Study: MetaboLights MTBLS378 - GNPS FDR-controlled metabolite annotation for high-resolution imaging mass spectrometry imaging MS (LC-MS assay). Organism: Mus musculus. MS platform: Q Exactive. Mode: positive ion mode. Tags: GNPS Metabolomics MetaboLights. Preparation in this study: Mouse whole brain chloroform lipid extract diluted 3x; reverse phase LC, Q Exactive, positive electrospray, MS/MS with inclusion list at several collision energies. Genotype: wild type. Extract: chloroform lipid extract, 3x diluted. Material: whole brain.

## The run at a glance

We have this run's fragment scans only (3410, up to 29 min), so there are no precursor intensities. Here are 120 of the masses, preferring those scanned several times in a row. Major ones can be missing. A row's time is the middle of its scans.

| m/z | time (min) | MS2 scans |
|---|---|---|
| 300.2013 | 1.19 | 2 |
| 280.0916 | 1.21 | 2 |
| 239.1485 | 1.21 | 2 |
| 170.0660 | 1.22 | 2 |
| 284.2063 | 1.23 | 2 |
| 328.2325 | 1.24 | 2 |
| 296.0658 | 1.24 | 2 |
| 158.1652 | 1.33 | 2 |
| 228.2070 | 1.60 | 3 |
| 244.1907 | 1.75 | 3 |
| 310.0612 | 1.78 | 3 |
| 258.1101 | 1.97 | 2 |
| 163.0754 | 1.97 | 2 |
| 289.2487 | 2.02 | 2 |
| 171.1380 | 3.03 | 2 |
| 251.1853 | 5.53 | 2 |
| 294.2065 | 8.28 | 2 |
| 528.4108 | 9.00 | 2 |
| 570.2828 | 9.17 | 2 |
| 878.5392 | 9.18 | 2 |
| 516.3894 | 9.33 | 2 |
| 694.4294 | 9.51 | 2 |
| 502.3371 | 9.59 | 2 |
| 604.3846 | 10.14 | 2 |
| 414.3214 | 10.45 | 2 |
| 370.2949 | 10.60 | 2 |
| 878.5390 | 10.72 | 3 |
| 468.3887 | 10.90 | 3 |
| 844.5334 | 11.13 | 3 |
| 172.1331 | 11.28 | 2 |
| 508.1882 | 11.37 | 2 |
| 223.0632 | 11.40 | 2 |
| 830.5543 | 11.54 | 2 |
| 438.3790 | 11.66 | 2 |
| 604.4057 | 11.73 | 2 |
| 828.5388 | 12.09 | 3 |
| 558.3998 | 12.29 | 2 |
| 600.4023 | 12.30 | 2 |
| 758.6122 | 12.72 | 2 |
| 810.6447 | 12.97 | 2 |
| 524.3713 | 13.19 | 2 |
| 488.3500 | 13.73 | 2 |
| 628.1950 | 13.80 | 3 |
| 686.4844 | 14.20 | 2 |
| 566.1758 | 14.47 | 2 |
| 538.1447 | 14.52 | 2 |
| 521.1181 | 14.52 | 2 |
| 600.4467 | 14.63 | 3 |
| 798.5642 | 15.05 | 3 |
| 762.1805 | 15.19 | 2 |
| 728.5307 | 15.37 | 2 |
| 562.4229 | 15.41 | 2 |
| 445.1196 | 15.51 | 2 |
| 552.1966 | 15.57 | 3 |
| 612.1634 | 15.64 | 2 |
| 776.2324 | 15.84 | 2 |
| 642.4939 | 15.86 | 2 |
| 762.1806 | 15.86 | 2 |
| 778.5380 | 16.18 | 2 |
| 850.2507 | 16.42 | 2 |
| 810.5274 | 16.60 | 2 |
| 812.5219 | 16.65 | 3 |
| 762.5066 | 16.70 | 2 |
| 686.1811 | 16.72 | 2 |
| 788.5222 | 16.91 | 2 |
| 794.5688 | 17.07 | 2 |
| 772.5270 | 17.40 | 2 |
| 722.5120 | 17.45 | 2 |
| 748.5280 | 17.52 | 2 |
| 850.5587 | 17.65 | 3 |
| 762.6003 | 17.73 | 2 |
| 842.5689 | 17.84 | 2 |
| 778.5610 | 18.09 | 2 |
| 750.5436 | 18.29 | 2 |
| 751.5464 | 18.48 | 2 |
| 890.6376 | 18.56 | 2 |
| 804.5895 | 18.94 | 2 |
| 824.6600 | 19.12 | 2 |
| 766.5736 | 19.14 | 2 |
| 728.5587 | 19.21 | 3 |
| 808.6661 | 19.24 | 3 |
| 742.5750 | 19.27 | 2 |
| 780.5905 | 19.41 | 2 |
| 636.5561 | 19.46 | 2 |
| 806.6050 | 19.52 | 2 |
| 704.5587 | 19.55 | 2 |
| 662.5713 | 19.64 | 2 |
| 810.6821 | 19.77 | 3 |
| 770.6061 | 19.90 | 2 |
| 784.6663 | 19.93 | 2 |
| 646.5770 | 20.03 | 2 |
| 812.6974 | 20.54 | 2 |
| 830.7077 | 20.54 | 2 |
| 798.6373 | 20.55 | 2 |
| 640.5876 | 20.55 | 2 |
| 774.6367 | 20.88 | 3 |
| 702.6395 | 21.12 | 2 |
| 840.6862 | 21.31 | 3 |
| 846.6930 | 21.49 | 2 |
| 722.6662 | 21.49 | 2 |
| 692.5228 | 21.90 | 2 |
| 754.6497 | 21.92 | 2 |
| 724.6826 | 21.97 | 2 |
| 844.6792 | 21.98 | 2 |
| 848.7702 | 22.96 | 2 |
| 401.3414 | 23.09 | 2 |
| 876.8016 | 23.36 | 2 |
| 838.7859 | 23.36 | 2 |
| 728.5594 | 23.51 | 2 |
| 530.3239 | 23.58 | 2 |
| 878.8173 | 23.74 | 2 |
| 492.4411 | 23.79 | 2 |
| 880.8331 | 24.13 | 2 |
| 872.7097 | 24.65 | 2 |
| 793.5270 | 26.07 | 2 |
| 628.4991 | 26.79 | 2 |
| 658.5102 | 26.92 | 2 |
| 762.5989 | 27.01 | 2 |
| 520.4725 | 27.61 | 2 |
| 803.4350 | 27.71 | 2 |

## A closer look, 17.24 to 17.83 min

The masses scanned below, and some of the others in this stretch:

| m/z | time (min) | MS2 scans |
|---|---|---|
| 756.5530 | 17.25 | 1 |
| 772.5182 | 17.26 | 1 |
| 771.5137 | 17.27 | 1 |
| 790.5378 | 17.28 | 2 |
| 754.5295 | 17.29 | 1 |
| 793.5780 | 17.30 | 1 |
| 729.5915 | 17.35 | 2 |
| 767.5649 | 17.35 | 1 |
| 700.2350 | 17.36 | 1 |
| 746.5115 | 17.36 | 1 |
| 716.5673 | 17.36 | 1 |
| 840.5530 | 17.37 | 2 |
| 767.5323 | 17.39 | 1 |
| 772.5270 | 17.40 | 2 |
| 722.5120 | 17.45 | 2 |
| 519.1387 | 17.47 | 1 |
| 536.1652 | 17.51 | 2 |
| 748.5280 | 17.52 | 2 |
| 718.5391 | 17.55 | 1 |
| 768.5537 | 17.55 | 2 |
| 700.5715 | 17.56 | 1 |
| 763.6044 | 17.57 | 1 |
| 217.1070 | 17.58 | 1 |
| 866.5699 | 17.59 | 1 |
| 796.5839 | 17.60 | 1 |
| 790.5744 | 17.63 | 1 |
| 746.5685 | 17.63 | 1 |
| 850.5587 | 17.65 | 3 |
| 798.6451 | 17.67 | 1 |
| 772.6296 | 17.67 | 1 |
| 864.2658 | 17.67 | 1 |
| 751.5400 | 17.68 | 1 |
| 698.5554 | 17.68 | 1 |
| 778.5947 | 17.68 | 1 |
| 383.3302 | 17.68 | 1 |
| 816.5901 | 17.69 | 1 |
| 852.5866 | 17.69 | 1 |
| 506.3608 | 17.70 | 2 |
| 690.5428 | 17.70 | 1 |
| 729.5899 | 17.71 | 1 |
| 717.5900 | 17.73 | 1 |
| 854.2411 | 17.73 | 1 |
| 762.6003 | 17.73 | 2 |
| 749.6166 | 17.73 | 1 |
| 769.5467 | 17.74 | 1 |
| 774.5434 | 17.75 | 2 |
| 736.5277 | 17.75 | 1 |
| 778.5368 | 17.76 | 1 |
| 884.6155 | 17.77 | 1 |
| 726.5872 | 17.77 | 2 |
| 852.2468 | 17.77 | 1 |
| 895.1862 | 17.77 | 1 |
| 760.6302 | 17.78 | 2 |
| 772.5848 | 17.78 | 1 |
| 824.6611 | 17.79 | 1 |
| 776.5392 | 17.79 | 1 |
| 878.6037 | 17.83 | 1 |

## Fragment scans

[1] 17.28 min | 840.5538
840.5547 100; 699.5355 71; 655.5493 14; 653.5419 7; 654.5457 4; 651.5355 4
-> PE 44:10, C49H78NO8P, [M+H]+; phosphatidylethanolamine by its class-specific fragments.

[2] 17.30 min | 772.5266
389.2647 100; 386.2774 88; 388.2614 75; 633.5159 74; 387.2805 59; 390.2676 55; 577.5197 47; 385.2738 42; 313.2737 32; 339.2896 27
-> Best ion formula, uncertain: C45H75NO7P+. Likely class: Glycerophospholipids.

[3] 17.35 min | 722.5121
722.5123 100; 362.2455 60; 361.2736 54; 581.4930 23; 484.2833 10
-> Losses from the precursor: C2H8NO4P to 581.4930. A weak lead: PE O-36:6, C41H72NO7P, [M+H]+.

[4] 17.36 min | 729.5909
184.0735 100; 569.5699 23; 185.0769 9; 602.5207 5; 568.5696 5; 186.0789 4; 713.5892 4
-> Fragments are those of a sphingomyelin. Mass fits SM 36:2;O2, C41H81N2O6P, as [M+H]+.

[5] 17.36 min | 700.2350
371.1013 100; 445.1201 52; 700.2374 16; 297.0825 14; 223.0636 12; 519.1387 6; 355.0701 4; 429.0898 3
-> Likely siloxane background ion.

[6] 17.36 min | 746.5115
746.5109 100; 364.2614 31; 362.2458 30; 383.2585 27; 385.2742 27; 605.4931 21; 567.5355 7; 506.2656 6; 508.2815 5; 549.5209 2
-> Losses from the precursor: C2H8NO4P to 605.4931. Ion C43H73NO7P+, likely [M+H]+ of C43H72NO7P; structure open. Likely class: Glycerophospholipids. A better scan would help confirm this.

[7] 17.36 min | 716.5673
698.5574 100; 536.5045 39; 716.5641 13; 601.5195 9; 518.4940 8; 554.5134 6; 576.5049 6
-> Ion C40H78NO9+, likely [M+H]+ of C40H77NO9; structure open. Likely class: Sphingolipids.

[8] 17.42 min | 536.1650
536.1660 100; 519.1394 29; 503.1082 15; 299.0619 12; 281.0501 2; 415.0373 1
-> Likely siloxane background ion. A better scan would help confirm this.

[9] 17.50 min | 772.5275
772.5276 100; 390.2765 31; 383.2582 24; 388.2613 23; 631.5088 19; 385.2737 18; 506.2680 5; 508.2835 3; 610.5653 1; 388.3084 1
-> Losses from the precursor: C2H8NO4P to 631.5088. A weak lead: PE O-40:9, C45H74NO7P, [M+H]+.

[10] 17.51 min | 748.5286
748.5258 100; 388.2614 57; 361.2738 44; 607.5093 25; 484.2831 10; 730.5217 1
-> Losses from the precursor: C2H8NO4P to 607.5093. A weak lead: PE O-38:7, C43H74NO7P, [M+H]+.

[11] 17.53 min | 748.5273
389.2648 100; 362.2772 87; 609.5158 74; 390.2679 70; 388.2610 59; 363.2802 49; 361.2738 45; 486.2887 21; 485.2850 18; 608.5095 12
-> Best ion formula, uncertain: C43H75NO7P+. Likely class: Glycerophospholipids.

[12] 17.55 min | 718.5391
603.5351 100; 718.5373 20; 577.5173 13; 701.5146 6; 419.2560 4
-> Ion formula C39H77NO8P+; adduct and structure open. Likely class: Glycerophospholipids.

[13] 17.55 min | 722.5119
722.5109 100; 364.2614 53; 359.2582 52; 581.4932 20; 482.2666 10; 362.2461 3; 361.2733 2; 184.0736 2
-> Ion C41H73NO7P+, likely [M+H]+ of C41H72NO7P; structure open. Likely class: Glycerophospholipids.

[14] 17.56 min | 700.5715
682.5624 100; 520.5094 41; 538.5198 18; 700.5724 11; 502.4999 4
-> Losses from the precursor: H2O to 682.5624, C6H10O5 to 538.5198, C6H12O6 to 520.5094. Best ion formula, uncertain: C40H78NO8+.

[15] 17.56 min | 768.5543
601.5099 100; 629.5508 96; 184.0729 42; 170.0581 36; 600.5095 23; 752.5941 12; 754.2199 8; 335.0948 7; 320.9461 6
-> Probably PC 33:1, C41H80NO8P, as [M+Na]+. Another ion of the same compound would help confirm this.

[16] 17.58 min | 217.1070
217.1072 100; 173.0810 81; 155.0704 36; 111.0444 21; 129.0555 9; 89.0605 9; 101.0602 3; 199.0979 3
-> Tentatively Lactone G (AA-DEG), O=C1CCCCC(=O)OCCOCCO1 or a related isomer (C10H16O5, [M+H]+).
Candidates, with the chance of each:
- Lactone G (AA-DEG), O=C1CCCCC(=O)OCCOCCO1 as [M+H]+ 0.32
- bis(2-hydroxyethyl) hexanedioate, O=C(CCCCC(=O)OCCO)OCCO as [M+H-H2O]+ 0.07
- 6-[2-(2-hydroxyethoxy)ethoxy]-6-oxohexanoic acid, O=C(O)CCCCC(=O)OCCOCCO as [M+H-H2O]+ 0.06
- not listed 0.55

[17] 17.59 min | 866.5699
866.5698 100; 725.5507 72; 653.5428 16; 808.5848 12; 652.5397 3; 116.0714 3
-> [M+H]+ of PE 46:11, C51H80NO8P (rule-based lipid annotation).

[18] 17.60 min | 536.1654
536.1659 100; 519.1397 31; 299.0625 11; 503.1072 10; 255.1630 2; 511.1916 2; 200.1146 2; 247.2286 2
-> Likely siloxane background ion. A better scan would help confirm this.

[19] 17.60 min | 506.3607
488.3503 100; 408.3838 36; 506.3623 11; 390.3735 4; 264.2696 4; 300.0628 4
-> Losses from the precursor: H2O to 488.3503, H3PO4 to 408.3838. Ion C26H53NO6P+, likely [M+H]+ of C26H52NO6P; structure open. Likely class: Sphingolipids.

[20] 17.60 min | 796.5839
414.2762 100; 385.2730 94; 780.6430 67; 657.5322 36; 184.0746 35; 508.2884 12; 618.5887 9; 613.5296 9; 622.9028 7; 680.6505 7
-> Best ion formula, uncertain: C45H83NO8P+.

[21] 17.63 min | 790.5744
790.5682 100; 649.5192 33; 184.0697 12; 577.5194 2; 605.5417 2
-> Best ion formula, uncertain: C46H81NO7P+. Likely class: Glycerophospholipids.

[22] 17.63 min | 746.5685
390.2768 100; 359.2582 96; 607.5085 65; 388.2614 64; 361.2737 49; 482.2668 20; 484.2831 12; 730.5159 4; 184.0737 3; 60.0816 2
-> Probably PC 33:1, C41H80NO8P, as [M+H]+.

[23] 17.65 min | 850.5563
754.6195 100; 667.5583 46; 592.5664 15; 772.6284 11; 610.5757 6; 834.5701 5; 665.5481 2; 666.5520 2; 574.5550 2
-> Ion formula C47H81NO10P+; adduct and structure open. A better scan would help confirm this. Much of the strong signal is not assigned to this ion.

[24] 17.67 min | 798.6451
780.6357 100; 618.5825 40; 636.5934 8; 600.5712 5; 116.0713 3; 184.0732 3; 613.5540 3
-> Ion C46H88NO9+, likely [M+H]+ of C46H87NO9; structure open. Likely class: Sphingolipids.

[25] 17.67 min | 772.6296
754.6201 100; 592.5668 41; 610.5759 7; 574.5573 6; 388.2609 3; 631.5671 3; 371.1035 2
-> [M+H]+ of HexCer 38:1;O3, C44H85NO9.

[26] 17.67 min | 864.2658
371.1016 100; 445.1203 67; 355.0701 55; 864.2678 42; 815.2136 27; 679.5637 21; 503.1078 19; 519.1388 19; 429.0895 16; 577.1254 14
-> Likely siloxane background ion.

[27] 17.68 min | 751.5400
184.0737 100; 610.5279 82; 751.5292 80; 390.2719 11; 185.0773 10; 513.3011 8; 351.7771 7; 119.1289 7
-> Best ion formula, uncertain: C42H76N2O7P+.

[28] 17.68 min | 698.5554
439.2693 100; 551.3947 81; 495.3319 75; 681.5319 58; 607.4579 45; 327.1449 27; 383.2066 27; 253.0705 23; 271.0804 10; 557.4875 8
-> Losses from the precursor: NH3 to 681.5319. Best ion formula, uncertain: C40H76NO8+. A better scan would help confirm this. Much of the strong signal is not assigned to this ion.

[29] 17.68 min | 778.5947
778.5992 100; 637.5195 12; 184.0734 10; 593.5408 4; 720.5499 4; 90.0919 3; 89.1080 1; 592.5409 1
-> Best ion formula, uncertain: C42H85NO9P+. Likely class: Glycerophospholipids. A better scan would help confirm this.

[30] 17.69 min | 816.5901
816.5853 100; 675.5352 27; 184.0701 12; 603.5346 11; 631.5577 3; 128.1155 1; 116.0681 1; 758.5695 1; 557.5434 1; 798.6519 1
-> Comes out with scan 25, and the two masses fit one molecule, C44H85NO9, as [M+H]+ there and [M+2Na-H]+ here. Going by this scan only: Best ion formula, uncertain: C48H83NO7P+. Likely class: Glycerophospholipids. A better scan would help confirm this.

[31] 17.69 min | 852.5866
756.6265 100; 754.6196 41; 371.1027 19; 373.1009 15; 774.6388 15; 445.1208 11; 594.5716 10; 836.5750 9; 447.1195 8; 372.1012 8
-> Best ion formula, uncertain: C44H86NO12S+.

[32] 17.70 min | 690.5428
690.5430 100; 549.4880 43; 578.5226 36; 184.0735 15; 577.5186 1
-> Probably PC O-30:1, C38H77NO7P, as [M]+.

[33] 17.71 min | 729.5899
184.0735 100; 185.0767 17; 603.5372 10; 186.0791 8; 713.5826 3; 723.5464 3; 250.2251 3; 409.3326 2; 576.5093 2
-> sphingomyelin; SM 36:2;O2; C41H81N2O6P; [M+H]+.

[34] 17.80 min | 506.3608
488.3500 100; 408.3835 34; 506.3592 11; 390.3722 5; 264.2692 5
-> Losses from the precursor: H2O to 488.3500, H3PO4 to 408.3835. Ion C26H53NO6P+, likely [M+H]+ of C26H52NO6P; structure open. Likely class: Sphingolipids.

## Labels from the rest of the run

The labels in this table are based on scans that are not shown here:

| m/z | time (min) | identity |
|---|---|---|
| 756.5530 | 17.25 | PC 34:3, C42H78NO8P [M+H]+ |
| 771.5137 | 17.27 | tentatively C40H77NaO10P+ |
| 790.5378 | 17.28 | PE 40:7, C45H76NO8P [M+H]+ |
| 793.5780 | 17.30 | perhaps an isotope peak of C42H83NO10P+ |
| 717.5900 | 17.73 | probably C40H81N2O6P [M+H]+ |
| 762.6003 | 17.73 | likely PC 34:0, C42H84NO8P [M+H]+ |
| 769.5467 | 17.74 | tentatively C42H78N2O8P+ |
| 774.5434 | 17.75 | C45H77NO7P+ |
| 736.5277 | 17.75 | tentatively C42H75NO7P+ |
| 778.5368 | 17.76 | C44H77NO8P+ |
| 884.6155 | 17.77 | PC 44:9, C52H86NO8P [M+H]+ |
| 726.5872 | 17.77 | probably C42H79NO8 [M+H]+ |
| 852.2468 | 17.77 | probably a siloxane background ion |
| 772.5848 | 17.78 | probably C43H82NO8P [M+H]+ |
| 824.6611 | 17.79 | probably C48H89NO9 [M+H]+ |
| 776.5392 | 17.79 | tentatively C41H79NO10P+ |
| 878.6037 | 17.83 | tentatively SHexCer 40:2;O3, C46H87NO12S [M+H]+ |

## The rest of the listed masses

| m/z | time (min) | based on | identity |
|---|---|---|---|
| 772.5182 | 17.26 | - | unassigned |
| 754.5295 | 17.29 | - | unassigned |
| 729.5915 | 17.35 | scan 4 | SM 36:2;O2, C41H81N2O6P [M+H]+ |
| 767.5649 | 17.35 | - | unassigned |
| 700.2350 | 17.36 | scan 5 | probably a siloxane background ion |
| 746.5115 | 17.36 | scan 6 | probably C43H72NO7P [M+H]+ |
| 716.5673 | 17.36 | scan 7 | probably C40H77NO9 [M+H]+ |
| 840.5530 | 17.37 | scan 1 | PE 44:10, C49H78NO8P [M+H]+ |
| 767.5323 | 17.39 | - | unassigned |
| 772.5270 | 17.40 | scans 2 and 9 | tentatively PE O-40:9, C45H74NO7P [M+H]+ |
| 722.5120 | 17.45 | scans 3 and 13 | tentatively PE O-36:6, C41H72NO7P [M+H]+ |
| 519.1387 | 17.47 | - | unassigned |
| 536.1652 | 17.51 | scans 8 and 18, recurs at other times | probably a siloxane background ion (perhaps background, or a peak's tail) |
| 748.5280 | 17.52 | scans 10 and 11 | tentatively PE O-38:7, C43H74NO7P [M+H]+ |
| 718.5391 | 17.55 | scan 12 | C39H77NO8P+ |
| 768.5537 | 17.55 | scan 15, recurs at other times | likely PC 33:1, C41H80NO8P [M+Na]+ (perhaps background, or a peak's tail) |
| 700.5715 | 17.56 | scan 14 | tentatively C40H78NO8+ |
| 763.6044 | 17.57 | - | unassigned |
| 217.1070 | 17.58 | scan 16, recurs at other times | tentatively Lactone G (AA-DEG) or an isomer, C10H16O5 [M+H]+, usually a lab contaminant (perhaps background, or a peak's tail) |
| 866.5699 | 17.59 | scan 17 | PE 46:11, C51H80NO8P [M+H]+ |
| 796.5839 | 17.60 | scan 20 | tentatively C45H83NO8P+ |
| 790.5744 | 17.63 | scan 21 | tentatively C46H81NO7P+ |
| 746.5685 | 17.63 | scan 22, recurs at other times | likely PC 33:1, C41H80NO8P [M+H]+ (perhaps background, or a peak's tail) |
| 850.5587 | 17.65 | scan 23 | probably C47H81NO10P+ (the spectrum may be mixed) |
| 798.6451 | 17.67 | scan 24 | probably C46H87NO9 [M+H]+ |
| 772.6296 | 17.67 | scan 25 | HexCer 38:1;O3, C44H85NO9 [M+H]+ |
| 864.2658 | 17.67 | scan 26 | probably a siloxane background ion |
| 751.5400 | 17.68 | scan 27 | tentatively C42H76N2O7P+ |
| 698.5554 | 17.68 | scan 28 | tentatively C40H76NO8+ (the spectrum may be mixed) |
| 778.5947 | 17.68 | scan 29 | tentatively C42H85NO9P+ |
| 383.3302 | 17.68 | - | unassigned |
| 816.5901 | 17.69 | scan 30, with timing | tentatively C48H83NO7P+, though it may just be [M+2Na-H]+ of the molecule that gives 772.6296 (HexCer 38:1;O3) |
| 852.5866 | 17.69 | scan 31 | tentatively C44H86NO12S+ |
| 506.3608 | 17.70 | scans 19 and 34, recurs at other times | probably C26H52NO6P [M+H]+ (perhaps background, or a peak's tail) |
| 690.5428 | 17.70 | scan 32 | likely PC O-30:1, C38H77NO7P [M]+ |
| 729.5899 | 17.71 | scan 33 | SM 36:2;O2, C41H81N2O6P [M+H]+ |
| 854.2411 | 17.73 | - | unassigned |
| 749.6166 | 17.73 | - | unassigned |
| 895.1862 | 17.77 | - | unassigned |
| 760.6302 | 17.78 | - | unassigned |